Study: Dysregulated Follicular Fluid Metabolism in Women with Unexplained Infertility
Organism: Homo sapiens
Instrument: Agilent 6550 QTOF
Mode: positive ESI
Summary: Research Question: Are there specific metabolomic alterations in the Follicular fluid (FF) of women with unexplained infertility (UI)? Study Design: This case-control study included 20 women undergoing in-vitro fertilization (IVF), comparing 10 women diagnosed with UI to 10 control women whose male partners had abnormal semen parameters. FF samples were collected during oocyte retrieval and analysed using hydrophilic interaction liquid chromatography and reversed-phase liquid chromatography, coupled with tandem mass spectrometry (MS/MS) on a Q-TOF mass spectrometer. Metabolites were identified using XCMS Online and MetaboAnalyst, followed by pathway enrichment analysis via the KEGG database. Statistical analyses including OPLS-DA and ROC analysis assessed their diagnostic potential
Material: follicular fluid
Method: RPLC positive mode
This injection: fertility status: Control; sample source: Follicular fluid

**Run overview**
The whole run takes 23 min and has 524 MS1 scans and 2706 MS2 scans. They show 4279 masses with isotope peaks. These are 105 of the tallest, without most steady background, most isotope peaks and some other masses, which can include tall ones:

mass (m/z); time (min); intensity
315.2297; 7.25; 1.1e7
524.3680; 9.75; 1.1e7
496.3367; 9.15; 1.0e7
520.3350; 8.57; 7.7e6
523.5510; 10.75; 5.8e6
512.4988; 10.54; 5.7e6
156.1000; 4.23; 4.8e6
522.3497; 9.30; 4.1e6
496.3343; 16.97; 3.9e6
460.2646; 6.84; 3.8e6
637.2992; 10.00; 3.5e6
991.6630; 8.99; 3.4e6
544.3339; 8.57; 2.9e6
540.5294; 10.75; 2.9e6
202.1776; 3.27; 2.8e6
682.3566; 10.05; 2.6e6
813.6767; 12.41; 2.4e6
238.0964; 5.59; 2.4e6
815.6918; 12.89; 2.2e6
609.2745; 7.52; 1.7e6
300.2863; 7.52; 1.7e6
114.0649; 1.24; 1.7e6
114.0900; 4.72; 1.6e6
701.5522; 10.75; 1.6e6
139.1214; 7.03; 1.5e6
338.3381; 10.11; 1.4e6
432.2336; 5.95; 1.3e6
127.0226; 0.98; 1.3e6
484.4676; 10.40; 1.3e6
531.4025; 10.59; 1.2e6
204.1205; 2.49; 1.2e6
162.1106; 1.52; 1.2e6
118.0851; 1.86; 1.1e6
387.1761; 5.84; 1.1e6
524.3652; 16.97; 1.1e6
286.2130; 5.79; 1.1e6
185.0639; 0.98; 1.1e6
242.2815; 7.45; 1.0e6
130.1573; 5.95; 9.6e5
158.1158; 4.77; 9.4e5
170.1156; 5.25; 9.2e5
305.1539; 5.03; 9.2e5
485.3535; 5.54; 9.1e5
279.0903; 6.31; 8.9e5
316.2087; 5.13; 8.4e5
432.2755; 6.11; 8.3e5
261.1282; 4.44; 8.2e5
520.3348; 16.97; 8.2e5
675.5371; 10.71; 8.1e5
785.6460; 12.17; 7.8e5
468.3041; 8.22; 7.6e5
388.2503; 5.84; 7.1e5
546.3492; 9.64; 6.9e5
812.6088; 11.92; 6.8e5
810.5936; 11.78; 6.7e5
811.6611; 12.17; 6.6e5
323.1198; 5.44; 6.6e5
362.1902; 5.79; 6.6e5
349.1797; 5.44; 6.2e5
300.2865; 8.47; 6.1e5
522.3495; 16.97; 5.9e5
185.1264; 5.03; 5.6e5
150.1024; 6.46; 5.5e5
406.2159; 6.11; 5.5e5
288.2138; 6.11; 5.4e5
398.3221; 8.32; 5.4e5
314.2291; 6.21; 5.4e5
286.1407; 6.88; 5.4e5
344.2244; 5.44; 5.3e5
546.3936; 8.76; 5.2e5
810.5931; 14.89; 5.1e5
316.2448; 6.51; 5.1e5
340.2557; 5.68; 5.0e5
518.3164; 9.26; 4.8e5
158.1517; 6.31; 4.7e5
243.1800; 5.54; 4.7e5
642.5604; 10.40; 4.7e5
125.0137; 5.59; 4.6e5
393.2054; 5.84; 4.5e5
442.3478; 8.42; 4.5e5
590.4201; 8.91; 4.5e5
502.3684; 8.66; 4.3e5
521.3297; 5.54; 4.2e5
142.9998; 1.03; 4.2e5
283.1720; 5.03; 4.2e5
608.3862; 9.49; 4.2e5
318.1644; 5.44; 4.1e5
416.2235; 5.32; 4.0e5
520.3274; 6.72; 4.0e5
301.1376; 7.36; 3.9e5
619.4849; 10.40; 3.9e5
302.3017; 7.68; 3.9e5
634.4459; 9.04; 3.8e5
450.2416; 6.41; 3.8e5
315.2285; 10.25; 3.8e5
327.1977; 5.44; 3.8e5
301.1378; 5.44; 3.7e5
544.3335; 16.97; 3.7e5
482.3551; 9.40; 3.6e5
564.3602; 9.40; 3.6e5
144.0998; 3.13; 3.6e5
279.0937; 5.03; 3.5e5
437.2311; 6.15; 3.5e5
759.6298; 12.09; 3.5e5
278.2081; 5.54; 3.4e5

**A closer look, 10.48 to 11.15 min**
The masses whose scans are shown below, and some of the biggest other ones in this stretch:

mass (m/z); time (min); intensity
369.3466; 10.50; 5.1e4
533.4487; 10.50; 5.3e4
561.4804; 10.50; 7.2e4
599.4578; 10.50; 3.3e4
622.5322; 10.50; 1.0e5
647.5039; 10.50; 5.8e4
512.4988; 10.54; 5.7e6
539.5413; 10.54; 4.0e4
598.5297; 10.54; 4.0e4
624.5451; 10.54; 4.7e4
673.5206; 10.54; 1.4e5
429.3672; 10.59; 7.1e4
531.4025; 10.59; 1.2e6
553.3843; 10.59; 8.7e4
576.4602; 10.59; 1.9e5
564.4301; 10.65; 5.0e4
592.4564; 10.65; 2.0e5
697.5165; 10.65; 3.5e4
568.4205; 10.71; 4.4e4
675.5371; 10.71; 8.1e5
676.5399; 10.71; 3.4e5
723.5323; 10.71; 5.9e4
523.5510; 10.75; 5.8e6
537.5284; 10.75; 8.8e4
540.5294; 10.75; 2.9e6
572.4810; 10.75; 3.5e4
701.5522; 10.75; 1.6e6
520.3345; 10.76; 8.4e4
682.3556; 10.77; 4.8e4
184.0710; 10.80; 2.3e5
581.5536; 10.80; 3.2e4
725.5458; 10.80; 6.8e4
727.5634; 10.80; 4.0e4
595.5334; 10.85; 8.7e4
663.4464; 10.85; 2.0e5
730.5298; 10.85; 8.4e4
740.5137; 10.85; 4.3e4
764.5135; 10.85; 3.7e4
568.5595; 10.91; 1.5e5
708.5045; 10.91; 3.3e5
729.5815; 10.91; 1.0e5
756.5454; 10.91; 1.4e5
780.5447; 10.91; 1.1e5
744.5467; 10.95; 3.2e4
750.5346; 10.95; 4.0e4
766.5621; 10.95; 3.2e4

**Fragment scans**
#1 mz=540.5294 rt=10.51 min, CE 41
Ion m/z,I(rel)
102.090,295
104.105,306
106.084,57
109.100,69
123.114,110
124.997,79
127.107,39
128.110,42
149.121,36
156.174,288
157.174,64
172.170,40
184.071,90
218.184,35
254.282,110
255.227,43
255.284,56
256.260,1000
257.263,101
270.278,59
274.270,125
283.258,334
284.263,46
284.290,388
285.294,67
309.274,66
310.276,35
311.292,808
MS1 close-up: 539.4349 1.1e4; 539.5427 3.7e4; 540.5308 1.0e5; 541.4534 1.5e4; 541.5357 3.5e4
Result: Tentative composition C34H70NO3+. Estimated probability 0.54.
Annotated peaks: 311.292 = C20H39O2+ | 274.270 = C16H36NO2+ | 270.278 = C17H36NO+ | 256.260 = C16H34NO+ | 254.282 = C17H36N+ | 156.174 = C10H22N+ | 109.100 = C8H13+ | 104.105 = C5H14NO+ | 102.090 = C5H12NO+

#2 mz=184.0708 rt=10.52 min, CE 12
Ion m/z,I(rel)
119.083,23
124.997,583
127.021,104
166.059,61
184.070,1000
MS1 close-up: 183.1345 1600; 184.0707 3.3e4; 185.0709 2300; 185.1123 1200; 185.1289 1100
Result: Formula candidates: C7H10N3O3+ 0.85. Top candidate: [M+H]+ of C7H9N3O3. Under C7H10N3O3+: assigned ions: 166.059 C7H8N3O2+, 124.997 C4HN2O3+. Neutral losses: H2O to 166.059, C3H9N to 124.997.

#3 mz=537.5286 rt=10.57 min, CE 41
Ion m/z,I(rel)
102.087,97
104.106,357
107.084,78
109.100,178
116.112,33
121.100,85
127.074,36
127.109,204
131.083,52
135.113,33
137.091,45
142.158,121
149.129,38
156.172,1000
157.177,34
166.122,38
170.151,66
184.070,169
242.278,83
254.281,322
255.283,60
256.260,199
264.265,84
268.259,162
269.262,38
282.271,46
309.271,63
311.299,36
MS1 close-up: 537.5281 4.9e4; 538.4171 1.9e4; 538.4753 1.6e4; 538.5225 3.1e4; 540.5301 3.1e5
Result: Low-mass fragments fit 142.158 C9H20N+, 121.100 C9H13+, 109.100 C8H13+, 104.106 C5H14NO+. Possible markers: 104.106 (choline).

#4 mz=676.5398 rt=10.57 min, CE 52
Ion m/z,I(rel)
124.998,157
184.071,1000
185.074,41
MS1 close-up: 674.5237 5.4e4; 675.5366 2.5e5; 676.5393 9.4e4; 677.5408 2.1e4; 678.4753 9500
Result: Likely the lipid SM 32:1;O2 (C37H75N2O6P, [M+H]+). The selected precursor is its M+1 isotope peak. Estimated probability 0.89.

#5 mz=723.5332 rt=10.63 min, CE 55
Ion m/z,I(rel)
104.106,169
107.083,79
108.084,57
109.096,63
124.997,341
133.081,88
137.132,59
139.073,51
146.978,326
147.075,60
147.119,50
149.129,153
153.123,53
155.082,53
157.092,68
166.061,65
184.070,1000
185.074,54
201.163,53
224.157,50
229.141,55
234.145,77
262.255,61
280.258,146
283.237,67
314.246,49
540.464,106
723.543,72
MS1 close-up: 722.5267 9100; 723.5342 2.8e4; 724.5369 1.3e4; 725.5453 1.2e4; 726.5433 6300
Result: The ion is C39H77N2NaO6P+. This ion alone may not settle the call. Estimated probability 0.95.
Annotated peaks: 723.543 = precursor | 314.246 = C21H32NO+ | 280.258 = C16H35NNaO+ | 234.145 = C12H21NNaO2+ | 201.163 = C15H21+ | 153.123 = C8H18NaO+ | 147.075 = C5H11N2O3+ | 139.073 = C6H12NaO2+ | 137.132 = C10H17+ | 124.997 = C4HN2O3+ | 104.106 = C5H14NO+

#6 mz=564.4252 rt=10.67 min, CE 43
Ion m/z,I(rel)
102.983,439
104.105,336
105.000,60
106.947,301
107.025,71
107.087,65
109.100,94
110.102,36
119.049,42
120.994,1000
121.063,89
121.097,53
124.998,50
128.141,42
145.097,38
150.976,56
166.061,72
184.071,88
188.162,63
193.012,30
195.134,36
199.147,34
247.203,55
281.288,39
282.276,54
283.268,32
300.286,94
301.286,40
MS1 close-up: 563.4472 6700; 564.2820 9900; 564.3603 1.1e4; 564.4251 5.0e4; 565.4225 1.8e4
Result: Low-mass fragments fit 109.100 C8H13+, 104.105 C5H14NO+. Possible markers: 104.105 (choline).

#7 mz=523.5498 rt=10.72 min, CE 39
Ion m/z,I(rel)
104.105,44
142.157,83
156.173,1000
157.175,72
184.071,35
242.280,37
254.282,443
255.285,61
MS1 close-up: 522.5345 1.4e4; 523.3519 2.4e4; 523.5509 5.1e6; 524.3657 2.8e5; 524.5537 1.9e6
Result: Formula candidates: C34H71N2O+ 0.21. Low-mass fragments fit 156.173 C10H22N+.

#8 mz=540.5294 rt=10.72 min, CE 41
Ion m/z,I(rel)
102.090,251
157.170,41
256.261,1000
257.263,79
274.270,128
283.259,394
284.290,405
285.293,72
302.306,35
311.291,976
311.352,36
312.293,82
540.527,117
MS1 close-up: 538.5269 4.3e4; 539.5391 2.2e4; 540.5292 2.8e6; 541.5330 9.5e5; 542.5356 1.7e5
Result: The ion is C34H70NO3+. This scan alone may not settle the call. Estimated probability 0.95.
Annotated peaks: 540.527 = precursor | 311.291 = C20H39O2+ | 274.270 = C16H36NO2+ | 256.261 = C16H34NO+ | 102.090 = C5H12NO+

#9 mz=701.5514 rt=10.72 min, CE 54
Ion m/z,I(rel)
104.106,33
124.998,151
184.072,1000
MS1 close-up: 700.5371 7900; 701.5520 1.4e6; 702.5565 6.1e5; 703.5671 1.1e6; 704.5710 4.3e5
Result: Lipid SM 34:2;O2 (C39H77N2O6P, [M+H]+); chains and positions are not fixed. Estimated probability 0.99.
Annotated peaks: 184.072 = C5H15NO4P+ | 124.998 = C2H6O4P+

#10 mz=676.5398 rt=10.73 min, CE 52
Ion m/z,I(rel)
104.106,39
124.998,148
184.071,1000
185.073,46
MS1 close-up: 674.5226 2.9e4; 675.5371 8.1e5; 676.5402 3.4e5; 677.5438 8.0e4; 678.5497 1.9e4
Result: Likely the lipid SM 32:1;O2 (C37H75N2O6P, [M+H]+). The selected precursor is its M+1 isotope peak. Estimated probability 0.89.

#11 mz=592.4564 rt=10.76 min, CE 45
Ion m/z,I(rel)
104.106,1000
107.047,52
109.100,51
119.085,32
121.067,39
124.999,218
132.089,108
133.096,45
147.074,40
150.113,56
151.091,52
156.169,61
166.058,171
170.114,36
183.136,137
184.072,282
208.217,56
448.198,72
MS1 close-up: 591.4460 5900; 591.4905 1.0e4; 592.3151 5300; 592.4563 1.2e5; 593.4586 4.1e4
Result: Tentative composition C32H66NO6S+. The call may need more than this one scan. Estimated probability 0.79.
Annotated peaks: 183.136 = C11H19O2+ | 109.100 = C8H13+ | 104.106 = C5H14NO+
Ranked candidates for C32H65NO6S [M+H]+: CC(C)CCCCCCCCCCCC(O)C(CS(=O)(=O)O)NC(=O)C(O)CCCCCCCCCCC(C)C 25% | CCCCCCCCCCCCCCC(O)C(CS(=O)(=O)O)NC(=O)C(O)CCCCCCCCCCCCC 9% | other 66%

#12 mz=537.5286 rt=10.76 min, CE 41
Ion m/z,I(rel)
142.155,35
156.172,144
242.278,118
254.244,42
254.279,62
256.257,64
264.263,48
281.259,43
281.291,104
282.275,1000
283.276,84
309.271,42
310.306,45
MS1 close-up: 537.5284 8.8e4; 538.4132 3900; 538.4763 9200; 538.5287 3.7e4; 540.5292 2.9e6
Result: [M+H]+ of C34H68N2O2; a weak lead is N-[2-(hexadecanoylamino)ethyl]hexadecanamide, CCCCCCCCCCCCCCCC(=O)NCCNC(=O)CCCCCCCCCCCCCCC or something close to it. Estimated probability 0.59. Class: Fatty Acyls. This scan alone may not settle the call.
Annotated peaks: 310.306 = C20H40NO+ | 282.275 = C18H36NO+

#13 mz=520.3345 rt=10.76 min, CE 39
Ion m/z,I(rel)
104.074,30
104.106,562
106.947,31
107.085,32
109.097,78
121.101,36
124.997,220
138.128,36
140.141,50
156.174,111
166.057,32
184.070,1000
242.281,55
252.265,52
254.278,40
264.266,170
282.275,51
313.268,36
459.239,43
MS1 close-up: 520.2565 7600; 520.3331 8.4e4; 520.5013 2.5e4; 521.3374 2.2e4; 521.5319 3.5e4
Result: The ion is C26H51NO7P+. This scan alone may not settle the call.

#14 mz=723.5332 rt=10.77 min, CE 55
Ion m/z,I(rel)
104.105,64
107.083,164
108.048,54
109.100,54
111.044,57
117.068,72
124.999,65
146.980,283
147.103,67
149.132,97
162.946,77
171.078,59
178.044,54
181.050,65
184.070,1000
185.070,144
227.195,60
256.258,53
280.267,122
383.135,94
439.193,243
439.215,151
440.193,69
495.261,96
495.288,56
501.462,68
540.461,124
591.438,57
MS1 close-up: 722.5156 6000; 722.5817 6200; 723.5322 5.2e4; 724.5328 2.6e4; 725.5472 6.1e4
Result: Comes out with scan 9, and the two masses fit one molecule, C39H77N2O6P, as [M+H]+ there and [M+Na]+ here. So this ion is probably C39H77N2NaO6P+.

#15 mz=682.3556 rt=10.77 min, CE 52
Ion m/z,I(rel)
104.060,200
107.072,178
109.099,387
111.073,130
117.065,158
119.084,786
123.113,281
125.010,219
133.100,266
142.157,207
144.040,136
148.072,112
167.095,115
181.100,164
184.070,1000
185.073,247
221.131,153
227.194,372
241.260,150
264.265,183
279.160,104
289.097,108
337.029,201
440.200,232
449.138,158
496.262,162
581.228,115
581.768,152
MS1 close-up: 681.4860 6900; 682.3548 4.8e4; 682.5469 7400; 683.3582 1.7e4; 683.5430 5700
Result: Low-mass fragments fit 142.157 C9H20N+, 133.100 C10H13+, 119.084 C9H11+, 117.065 C4H9N2O2+.

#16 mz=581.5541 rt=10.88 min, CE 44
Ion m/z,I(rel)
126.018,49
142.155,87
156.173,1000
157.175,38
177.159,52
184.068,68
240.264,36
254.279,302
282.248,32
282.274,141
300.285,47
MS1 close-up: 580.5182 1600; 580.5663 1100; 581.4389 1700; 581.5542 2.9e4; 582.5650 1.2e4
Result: Tentative composition C36H73N2O3+. This ion alone may not settle the call. Estimated probability 0.74.
Annotated peaks: 300.285 = C18H38NO2+ | 177.159 = C8H21N2O2+ | 156.173 = C10H22N+

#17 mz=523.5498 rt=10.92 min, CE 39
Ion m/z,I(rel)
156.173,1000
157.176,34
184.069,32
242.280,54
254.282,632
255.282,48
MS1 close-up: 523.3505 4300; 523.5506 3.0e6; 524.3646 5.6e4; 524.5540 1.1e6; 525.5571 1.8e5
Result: Formula candidates: C34H71N2O+ 0.23. Low-mass fragments fit 156.173 C10H22N+.

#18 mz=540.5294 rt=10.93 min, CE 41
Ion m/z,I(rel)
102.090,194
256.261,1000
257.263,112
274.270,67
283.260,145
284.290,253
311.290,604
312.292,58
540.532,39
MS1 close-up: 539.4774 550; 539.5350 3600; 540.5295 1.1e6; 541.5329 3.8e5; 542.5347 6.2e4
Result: Tentative composition C34H70NO3+. The call may need more than this one scan. Estimated probability 0.57.
Annotated peaks: 540.532 = precursor | 283.260 = C18H35O2+ | 256.261 = C16H34NO+

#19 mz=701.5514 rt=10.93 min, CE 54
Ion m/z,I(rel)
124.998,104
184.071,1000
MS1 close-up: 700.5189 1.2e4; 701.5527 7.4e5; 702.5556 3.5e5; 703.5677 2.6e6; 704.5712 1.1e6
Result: Level 3: SM 34:2;O2 | C39H77N2O6P | [M+H]+.
Annotated peaks: 184.071 = C5H15NO4P+ | 124.998 = C4HN2O3+

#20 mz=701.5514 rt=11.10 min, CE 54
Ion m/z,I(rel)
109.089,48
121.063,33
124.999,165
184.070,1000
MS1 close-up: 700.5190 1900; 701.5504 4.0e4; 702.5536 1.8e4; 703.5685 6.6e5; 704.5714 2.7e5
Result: The ion is C39H78N2O6P+. This scan alone may not settle the call.

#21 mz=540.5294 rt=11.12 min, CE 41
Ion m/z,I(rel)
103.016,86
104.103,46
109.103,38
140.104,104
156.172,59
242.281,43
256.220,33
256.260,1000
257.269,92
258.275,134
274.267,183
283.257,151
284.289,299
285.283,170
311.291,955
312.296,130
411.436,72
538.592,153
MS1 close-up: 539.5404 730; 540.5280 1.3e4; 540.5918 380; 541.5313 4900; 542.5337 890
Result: Formula candidates: C34H70NO3+ 0.30.

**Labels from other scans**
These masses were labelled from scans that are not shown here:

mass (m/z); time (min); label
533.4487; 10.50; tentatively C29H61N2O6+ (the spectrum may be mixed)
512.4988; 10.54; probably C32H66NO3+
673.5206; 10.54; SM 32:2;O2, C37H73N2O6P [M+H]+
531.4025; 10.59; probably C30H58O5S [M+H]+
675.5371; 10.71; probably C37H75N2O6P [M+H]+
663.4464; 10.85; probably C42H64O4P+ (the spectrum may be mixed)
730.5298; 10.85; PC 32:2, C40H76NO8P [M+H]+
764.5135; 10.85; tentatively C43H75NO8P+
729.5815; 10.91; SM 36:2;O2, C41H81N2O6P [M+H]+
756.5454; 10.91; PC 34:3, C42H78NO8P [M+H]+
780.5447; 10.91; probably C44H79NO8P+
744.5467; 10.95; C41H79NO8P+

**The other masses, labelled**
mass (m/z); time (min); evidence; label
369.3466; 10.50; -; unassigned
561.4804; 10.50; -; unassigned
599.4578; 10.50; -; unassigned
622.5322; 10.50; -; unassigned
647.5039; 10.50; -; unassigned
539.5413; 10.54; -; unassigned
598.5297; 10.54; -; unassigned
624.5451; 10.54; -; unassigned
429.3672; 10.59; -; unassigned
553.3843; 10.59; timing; probably [M+Na]+ of the molecule that gives 531.4025 (C30H58O5S)
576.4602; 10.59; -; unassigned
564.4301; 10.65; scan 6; unassigned
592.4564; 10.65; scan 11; tentatively C32H66NO6S+
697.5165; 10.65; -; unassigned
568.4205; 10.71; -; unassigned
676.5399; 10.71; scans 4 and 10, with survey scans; probably an isotope peak of 675.5371
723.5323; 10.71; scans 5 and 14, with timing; probably [M+Na]+ of the molecule that gives 701.5522 (SM 34:2;O2)
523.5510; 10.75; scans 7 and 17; unassigned
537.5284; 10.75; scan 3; unassigned
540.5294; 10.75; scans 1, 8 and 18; tentatively C34H70NO3+
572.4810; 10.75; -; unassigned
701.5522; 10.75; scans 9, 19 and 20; SM 34:2;O2, C39H77N2O6P [M+H]+
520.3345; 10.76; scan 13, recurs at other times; probably C26H51NO7P+ (perhaps background, or a peak's tail)
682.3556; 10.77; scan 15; unassigned
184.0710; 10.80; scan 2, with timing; probably an in-source fragment of the molecule that gives 701.5522 (SM 34:2;O2)
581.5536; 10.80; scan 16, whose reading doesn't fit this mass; unassigned
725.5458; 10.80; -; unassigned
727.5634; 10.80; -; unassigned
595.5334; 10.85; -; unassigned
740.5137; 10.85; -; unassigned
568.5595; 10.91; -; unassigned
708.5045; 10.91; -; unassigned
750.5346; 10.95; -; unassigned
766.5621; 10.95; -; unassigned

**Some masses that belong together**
- At 10.59 min, 2 masses probably come from one molecule, C30H58O5S: 531.4025 [M+H]+ and 553.3843 [M+Na]+.
- At 10.75 min, 3 masses probably come from one molecule, SM 34:2;O2 (C39H77N2O6P): 701.5522 [M+H]+, 723.5323 [M+Na]+ and 184.0710 fragment.